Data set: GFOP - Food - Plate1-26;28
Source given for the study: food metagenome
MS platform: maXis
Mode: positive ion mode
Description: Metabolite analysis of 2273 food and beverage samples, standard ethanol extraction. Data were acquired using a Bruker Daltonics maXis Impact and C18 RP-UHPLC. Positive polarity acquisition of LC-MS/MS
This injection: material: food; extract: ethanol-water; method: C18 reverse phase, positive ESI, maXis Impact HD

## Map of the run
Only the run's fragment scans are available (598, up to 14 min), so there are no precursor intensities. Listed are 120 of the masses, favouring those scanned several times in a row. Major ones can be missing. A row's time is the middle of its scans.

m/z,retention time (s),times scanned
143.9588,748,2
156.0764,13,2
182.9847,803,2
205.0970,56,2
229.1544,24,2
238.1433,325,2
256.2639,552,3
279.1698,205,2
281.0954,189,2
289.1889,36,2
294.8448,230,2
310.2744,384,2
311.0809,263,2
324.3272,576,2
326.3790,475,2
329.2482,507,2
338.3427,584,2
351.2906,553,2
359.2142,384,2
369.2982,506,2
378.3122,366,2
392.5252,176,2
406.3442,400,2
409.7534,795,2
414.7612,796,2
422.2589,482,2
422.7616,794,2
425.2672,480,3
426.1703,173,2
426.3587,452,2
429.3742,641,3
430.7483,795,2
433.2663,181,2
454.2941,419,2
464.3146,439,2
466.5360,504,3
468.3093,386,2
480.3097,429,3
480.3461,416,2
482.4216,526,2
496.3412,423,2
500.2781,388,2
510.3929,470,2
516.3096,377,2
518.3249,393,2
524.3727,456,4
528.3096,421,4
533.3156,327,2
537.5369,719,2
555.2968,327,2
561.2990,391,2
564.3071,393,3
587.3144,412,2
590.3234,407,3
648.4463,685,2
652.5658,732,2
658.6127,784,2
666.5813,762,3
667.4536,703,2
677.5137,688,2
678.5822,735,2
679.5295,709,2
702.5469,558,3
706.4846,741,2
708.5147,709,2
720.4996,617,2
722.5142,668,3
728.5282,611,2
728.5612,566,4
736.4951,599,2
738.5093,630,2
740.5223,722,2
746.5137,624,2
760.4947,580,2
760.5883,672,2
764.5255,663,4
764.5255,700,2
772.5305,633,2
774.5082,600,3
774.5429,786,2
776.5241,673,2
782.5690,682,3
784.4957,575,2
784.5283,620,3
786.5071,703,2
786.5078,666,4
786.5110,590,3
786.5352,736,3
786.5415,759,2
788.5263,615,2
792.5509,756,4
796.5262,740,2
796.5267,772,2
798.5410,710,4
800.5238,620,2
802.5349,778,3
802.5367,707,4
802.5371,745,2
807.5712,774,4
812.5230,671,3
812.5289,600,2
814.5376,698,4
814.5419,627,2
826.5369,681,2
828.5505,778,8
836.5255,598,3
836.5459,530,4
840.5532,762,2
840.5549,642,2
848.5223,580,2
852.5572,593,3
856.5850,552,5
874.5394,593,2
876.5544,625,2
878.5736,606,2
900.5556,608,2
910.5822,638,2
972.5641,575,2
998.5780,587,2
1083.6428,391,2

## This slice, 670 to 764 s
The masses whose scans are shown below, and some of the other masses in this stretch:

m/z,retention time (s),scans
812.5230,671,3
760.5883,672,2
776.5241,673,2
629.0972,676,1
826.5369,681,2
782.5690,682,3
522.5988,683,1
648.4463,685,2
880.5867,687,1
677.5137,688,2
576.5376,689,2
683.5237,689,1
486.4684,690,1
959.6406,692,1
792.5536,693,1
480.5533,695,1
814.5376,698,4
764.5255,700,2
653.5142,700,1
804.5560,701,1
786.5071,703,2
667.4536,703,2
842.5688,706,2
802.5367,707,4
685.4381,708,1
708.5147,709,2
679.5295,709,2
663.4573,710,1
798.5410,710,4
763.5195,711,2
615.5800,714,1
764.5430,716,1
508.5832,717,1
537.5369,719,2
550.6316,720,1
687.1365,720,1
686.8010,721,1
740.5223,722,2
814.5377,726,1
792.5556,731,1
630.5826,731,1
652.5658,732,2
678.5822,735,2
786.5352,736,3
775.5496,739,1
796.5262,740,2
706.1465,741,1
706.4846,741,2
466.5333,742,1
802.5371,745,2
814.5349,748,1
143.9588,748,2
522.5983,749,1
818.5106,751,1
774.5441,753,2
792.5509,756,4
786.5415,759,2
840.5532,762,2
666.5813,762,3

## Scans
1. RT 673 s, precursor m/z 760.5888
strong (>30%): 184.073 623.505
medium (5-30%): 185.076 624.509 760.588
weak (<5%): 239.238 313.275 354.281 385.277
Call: PC 34:1, C42H82NO8P, [M+H]+; phosphatidylcholine by its class-specific fragments. Sum composition; the individual chains are not resolved.
Peaks: 313.275 = C19H37O3+ | 623.505 = C41H67O4+ | 760.588 = C42H83NO8P+ (precursor)

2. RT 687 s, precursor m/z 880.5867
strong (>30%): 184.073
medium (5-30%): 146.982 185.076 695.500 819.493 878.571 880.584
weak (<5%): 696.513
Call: Ion formula probably C52H83NO8P+. Class: Glycerophospholipids.

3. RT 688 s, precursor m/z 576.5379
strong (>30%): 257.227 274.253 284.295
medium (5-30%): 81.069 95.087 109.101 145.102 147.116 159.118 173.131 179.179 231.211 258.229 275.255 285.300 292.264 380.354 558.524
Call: Likely formula C37H69NO3 ([M+H]+, ion C37H70NO3+). Class: Sphingolipids.
Peaks: 81.069 = C6H9+ | 109.101 = C8H13+ | 145.102 = C11H13+ | 147.116 = C11H15+ | 179.179 = C13H23+ | 231.211 = C17H27+ | 257.227 = C19H29+ | 274.253 = C19H32N+ | 284.295 = C18H38NO+ | 292.264 = C19H34NO+ | 380.354 = C24H46NO2+ (C13H24O lost) | 558.524 = C37H68NO2+ (H2O lost)

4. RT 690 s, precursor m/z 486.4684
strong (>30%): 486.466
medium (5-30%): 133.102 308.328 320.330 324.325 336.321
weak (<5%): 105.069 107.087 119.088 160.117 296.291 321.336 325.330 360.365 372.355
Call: Ion formula probably C33H60NO+.

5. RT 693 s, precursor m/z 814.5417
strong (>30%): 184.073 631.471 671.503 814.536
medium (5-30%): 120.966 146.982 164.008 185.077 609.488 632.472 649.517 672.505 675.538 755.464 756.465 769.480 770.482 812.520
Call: Ion formula probably C45H78NNaO8P+. Class: Glycerophospholipids.
Peaks: 146.982 = C2H5NaO4P+ | 164.008 = C2H8NNaO4P+ | 609.488 = C40H65O4+ | 755.464 = C42H69NaO8P+ (C3H9N lost) | 769.480 = C43H71NaO8P+ (C2H7N lost) | 814.536 = C45H78NNaO8P+ (precursor)

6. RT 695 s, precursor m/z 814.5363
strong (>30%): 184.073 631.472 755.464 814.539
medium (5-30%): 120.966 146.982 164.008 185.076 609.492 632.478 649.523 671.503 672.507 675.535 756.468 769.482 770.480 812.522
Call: Ion formula probably C45H78NNaO8P+. Class: Glycerophospholipids.
Peaks: 146.982 = C2H5NaO4P+ | 164.008 = C2H8NNaO4P+ | 755.464 = C42H69NaO8P+ (C3H9N lost) | 814.539 = C45H78NNaO8P+ (precursor)

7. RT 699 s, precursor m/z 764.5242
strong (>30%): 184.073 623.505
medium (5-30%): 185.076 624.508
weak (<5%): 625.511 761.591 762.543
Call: Composition C43H75NO8P+; not identified further. Class: Glycerophospholipids.
Peaks: 623.505 = C41H67O4+ (C2H8NO4P lost)

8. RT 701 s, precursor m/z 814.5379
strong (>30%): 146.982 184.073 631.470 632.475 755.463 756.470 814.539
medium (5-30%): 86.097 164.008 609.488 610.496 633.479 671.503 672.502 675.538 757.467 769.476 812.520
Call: Ion formula probably C45H78NNaO8P+. Class: Glycerophospholipids.
Peaks: 86.097 = C5H12N+ | 146.982 = C2H5NaO4P+ | 164.008 = C2H8NNaO4P+ | 609.488 = C40H65O4+ | 755.463 = C42H69NaO8P+ (C3H9N lost) | 756.470 = C42H70NaO8P+• | 769.476 = C43H71NaO8P+ (C2H7N lost) | 814.539 = C45H78NNaO8P+ (precursor)

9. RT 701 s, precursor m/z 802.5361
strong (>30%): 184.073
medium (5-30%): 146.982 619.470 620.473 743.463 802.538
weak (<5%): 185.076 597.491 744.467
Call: Composition C44H78NNaO8P+; not identified further. Class: Glycerophospholipids.
Peaks: 146.982 = C2H5NaO4P+ | 743.463 = C41H69NaO8P+ (C3H9N lost) | 802.538 = C44H78NNaO8P+ (precursor)

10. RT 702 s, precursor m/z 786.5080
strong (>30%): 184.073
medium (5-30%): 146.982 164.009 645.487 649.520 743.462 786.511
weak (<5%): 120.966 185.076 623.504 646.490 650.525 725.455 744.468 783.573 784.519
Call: Ion formula probably C43H74NNaO8P+. Class: Glycerophospholipids.
Peaks: 146.982 = C2H5NaO4P+ | 164.009 = C2H8NNaO4P+ | 623.504 = C41H67O4+ (C2H7NNaO4P lost) | 649.520 = C39H72NO4P+• | 743.462 = C41H69NaO8P+ (C2H5N lost) | 786.511 = C43H74NNaO8P+ (precursor)

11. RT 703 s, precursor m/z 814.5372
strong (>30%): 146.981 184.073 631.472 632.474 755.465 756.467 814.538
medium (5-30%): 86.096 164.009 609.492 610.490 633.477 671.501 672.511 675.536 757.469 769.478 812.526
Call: Likely formula C45H78NO8P ([M+Na]+, ion C45H78NNaO8P+). Class: Glycerophospholipids.
Peaks: 86.096 = C5H12N+ | 146.981 = C2H5NaO4P+ | 164.009 = C2H8NNaO4P+ | 610.490 = C34H70NNaO4P+ | 631.472 = C42H63O4+ | 769.478 = C43H71NaO8P+ (C2H7N lost) | 814.538 = C45H78NNaO8P+ (precursor)

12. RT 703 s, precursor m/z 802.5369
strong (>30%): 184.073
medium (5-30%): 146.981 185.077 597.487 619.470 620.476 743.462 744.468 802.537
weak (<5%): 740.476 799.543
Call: Composition C44H78NNaO8P+; not identified further. Class: Glycerophospholipids.
Peaks: 146.981 = C2H5NaO4P+ | 743.462 = C41H69NaO8P+ (C3H9N lost) | 802.537 = C44H78NNaO8P+ (precursor)

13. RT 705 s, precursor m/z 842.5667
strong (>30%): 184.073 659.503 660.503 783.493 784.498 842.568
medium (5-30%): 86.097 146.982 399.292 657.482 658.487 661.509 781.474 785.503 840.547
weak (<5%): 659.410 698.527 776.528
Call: Losses from the precursor: C3H9N to 783.493. Low-mass fragments fit 86.097 C5H12N+. No confident formula. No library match.

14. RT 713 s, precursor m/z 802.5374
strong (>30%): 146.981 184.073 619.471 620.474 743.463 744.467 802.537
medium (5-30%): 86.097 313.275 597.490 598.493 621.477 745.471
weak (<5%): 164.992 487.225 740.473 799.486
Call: Likely formula C44H78NO8P ([M+Na]+, ion C44H78NNaO8P+). Class: Glycerophospholipids.
Peaks: 86.097 = C5H12N+ | 146.981 = C2H5NaO4P+ | 164.992 = C2H7NaO5P+ | 313.275 = C19H37O3+ | 743.463 = C41H69NaO8P+ (C3H9N lost) | 802.537 = C44H78NNaO8P+ (precursor)

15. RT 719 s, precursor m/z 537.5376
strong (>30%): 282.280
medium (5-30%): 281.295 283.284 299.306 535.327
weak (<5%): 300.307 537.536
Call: [M+H]+ of C34H68N2O2; a weak lead is N-[2-(hexadecanoylamino)ethyl]hexadecanamide, CCCCCCCCCCCCCCCC(=O)NCCNC(=O)CCCCCCCCCCCCCCC or something close to it. Class: Fatty Acyls.
Peaks: 281.295 = C18H37N2+ | 282.280 = C18H36NO+ | 299.306 = C18H39N2O+ | 537.536 = C34H69N2O2+ (precursor)

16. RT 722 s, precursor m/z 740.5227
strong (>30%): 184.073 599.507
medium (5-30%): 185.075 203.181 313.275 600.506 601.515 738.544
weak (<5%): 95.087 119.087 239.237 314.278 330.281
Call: Composition C41H75NO8P+; not identified further. Class: Glycerophospholipids. Another ion of the same compound would help confirm this.
Peaks: 313.275 = C22H35N+•

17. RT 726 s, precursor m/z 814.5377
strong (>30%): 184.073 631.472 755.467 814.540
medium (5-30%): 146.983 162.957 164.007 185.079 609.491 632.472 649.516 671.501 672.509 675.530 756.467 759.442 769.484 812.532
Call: Ion formula probably C45H78NNaO8P+. Class: Glycerophospholipids.
Peaks: 146.983 = C2H5NaO4P+ | 164.007 = C2H8NNaO4P+ | 756.467 = C42H70NaO8P+• | 814.540 = C45H78NNaO8P+ (precursor)

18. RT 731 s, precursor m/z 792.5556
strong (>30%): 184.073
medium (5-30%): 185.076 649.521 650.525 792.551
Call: Composition C45H79NO8P+; not identified further. Class: Glycerophospholipids.
Peaks: 649.521 = C43H69O4+ | 792.551 = C45H79NO8P+ (precursor)

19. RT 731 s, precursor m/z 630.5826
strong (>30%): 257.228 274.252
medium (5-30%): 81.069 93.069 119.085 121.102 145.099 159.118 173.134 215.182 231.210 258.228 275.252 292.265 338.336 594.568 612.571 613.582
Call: Likely the lipid Cer 41:4;O2 (C41H75NO3, [M+H]+).
Peaks: 81.069 = C6H9+ | 93.069 = C7H9+ | 119.085 = C9H11+ | 121.102 = C9H13+ | 231.210 = C17H27+ | 274.252 = C19H32N+ | 292.265 = C19H34NO+ | 612.571 = C41H74NO2+ (H2O lost)

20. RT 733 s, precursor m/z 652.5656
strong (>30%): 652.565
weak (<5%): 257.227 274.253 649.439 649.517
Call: Appears at about the same time as scan 19, and together they fit one molecule, C41H75NO3, as [M+H]+ there and [M+Na]+ here. Likely the lipid Cer 41:4;O2 (C41H75NO3, [M+Na]+). Another ion of the same compound would help confirm this.
Peaks: 257.227 = C19H29+ | 274.253 = C19H32N+ | 652.565 = C41H75NNaO3+ (precursor)

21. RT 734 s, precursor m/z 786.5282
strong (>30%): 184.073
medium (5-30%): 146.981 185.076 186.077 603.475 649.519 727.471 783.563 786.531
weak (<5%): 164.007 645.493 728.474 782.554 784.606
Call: Ion formula probably C40H78NNaO10P+. Another ion of the same compound would help confirm this.
Peaks: 146.981 = C2H5NaO4P+ | 786.531 = C40H78NNaO10P+ (precursor)

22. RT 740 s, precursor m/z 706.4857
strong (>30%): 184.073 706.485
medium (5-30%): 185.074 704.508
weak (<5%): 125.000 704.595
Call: Level 3: PC O-32:7 | C40H68NO7P | [M+H]+. Sum composition; the individual chains are not resolved.
Peaks: 125.000 = C2H6O4P+ | 706.485 = C40H69NO7P+ (precursor)

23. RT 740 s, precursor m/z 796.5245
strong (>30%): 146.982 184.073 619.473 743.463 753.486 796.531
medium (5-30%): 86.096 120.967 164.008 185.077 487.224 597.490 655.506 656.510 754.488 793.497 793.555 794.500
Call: Losses from the precursor: C2H8NO4P to 655.506. Low-mass fragments fit 86.096 C5H12N+. No confident formula. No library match.

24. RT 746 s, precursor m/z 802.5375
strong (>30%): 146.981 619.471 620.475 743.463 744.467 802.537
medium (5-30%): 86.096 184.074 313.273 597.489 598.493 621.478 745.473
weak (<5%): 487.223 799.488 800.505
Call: Likely formula C44H78NO8P ([M+Na]+, ion C44H78NNaO8P+). Class: Glycerophospholipids.
Peaks: 86.096 = C5H12N+ | 146.981 = C2H5NaO4P+ | 313.273 = C19H37O3+ | 487.223 = C25H37NaO6P+ | 597.489 = C39H65O4+ | 743.463 = C41H69NaO8P+ (C3H9N lost) | 802.537 = C44H78NNaO8P+ (precursor)

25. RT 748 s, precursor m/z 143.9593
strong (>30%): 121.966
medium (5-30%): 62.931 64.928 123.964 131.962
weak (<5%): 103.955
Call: Reads as inorganic or metal-containing ion.

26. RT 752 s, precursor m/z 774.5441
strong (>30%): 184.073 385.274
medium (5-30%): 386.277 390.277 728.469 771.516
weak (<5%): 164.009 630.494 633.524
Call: Composition C45H77NO7P+; not identified further. Class: Glycerophospholipids. This scan alone may not settle the call.
Peaks: 385.274 = C25H37O3+

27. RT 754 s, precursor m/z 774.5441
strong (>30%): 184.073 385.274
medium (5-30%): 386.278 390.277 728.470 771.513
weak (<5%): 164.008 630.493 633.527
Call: Composition C45H77NO7P+; not identified further. Class: Glycerophospholipids.
Peaks: 385.274 = C25H37O3+

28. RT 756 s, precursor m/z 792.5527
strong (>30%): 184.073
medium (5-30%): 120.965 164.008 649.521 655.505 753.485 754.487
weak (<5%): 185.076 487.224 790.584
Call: The ion is best explained as C45H79NO8P+.
Peaks: 649.521 = C43H69O4+ | 655.505 = C38H72O6P+ (C7H7NO2 lost)

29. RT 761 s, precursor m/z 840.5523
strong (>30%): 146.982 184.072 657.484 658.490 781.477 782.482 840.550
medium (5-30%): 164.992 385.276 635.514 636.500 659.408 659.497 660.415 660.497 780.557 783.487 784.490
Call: Losses from the precursor: C4H8 to 784.490, C3H9N to 781.477. No confident formula. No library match.

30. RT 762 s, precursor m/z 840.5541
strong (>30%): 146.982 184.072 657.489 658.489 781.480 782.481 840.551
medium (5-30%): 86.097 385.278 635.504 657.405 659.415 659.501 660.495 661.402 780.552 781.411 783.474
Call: Losses from the precursor: C3H9N to 781.480. Low-mass fragments fit 86.097 C5H12N+. No confident formula. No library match.

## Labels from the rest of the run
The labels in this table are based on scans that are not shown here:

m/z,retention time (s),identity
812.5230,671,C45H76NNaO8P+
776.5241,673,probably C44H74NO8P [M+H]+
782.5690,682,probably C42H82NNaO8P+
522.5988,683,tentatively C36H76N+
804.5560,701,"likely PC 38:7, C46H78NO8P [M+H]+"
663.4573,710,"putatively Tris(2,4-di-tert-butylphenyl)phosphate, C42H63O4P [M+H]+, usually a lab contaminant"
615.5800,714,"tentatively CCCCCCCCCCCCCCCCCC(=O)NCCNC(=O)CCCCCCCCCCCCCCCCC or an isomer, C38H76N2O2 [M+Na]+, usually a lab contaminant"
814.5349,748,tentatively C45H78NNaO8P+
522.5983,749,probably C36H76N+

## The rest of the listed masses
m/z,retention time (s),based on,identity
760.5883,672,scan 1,"PC 34:1, C42H82NO8P [M+H]+"
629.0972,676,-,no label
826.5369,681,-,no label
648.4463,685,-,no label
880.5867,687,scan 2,tentatively C52H83NO8P+
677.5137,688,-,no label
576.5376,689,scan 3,probably C37H69NO3 [M+H]+
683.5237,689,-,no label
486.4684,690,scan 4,tentatively C33H60NO+
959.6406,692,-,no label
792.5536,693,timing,probably [M+H]+ of the molecule that gives 814.5376 (C45H78NO8P)
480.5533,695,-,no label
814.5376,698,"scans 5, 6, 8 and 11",probably C45H78NO8P [M+Na]+
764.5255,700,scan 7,C43H75NO8P+
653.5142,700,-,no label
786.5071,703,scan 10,tentatively C43H74NNaO8P+
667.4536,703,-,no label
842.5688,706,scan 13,no label
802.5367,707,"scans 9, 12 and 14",probably C44H78NO8P [M+Na]+
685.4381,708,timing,"probably [M+Na]+ of the molecule that gives 663.4573 (putatively Tris(2,4-di-tert-butylphenyl)phosphate), usually a lab contaminant"
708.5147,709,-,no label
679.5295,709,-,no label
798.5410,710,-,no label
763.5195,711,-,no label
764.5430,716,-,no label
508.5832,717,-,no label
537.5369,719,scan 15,"tentatively N-[2-(hexadecanoylamino)ethyl]hexadecanamide or an isomer, C34H68N2O2 [M+H]+, usually a lab contaminant"
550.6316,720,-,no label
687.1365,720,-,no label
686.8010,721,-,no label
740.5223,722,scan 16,probably C41H75NO8P+
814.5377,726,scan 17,tentatively C45H78NNaO8P+
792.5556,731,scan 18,C45H79NO8P+
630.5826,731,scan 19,"likely Cer 41:4;O2, C41H75NO3 [M+H]+"
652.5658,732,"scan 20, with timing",probably [M+Na]+ of the molecule that gives 630.5826 (likely Cer 41:4;O2)
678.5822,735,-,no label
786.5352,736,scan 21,tentatively C40H78NNaO10P+
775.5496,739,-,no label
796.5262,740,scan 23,no label
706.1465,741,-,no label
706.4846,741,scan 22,"PC O-32:7, C40H68NO7P [M+H]+"
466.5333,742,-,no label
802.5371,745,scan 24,probably C44H78NO8P [M+Na]+
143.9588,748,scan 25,probably an inorganic or metal-containing ion
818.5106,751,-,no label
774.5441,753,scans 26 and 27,probably C45H77NO7P+
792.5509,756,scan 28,C45H79NO8P+
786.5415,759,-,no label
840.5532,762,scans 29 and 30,no label
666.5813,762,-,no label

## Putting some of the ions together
- At 698 s, 2 masses probably come from one molecule, C45H78NO8P: 814.5376 [M+Na]+ and 792.5536 [M+H]+.
- At 710 s, 2 masses probably come from one molecule, putatively Tris(2,4-di-tert-butylphenyl)phosphate (C42H63O4P), usually a lab contaminant: 663.4573 [M+H]+ and 685.4381 [M+Na]+.
- At 731 s, 2 masses probably come from one molecule, likely Cer 41:4;O2 (C41H75NO3): 630.5826 [M+H]+ and 652.5658 [M+Na]+.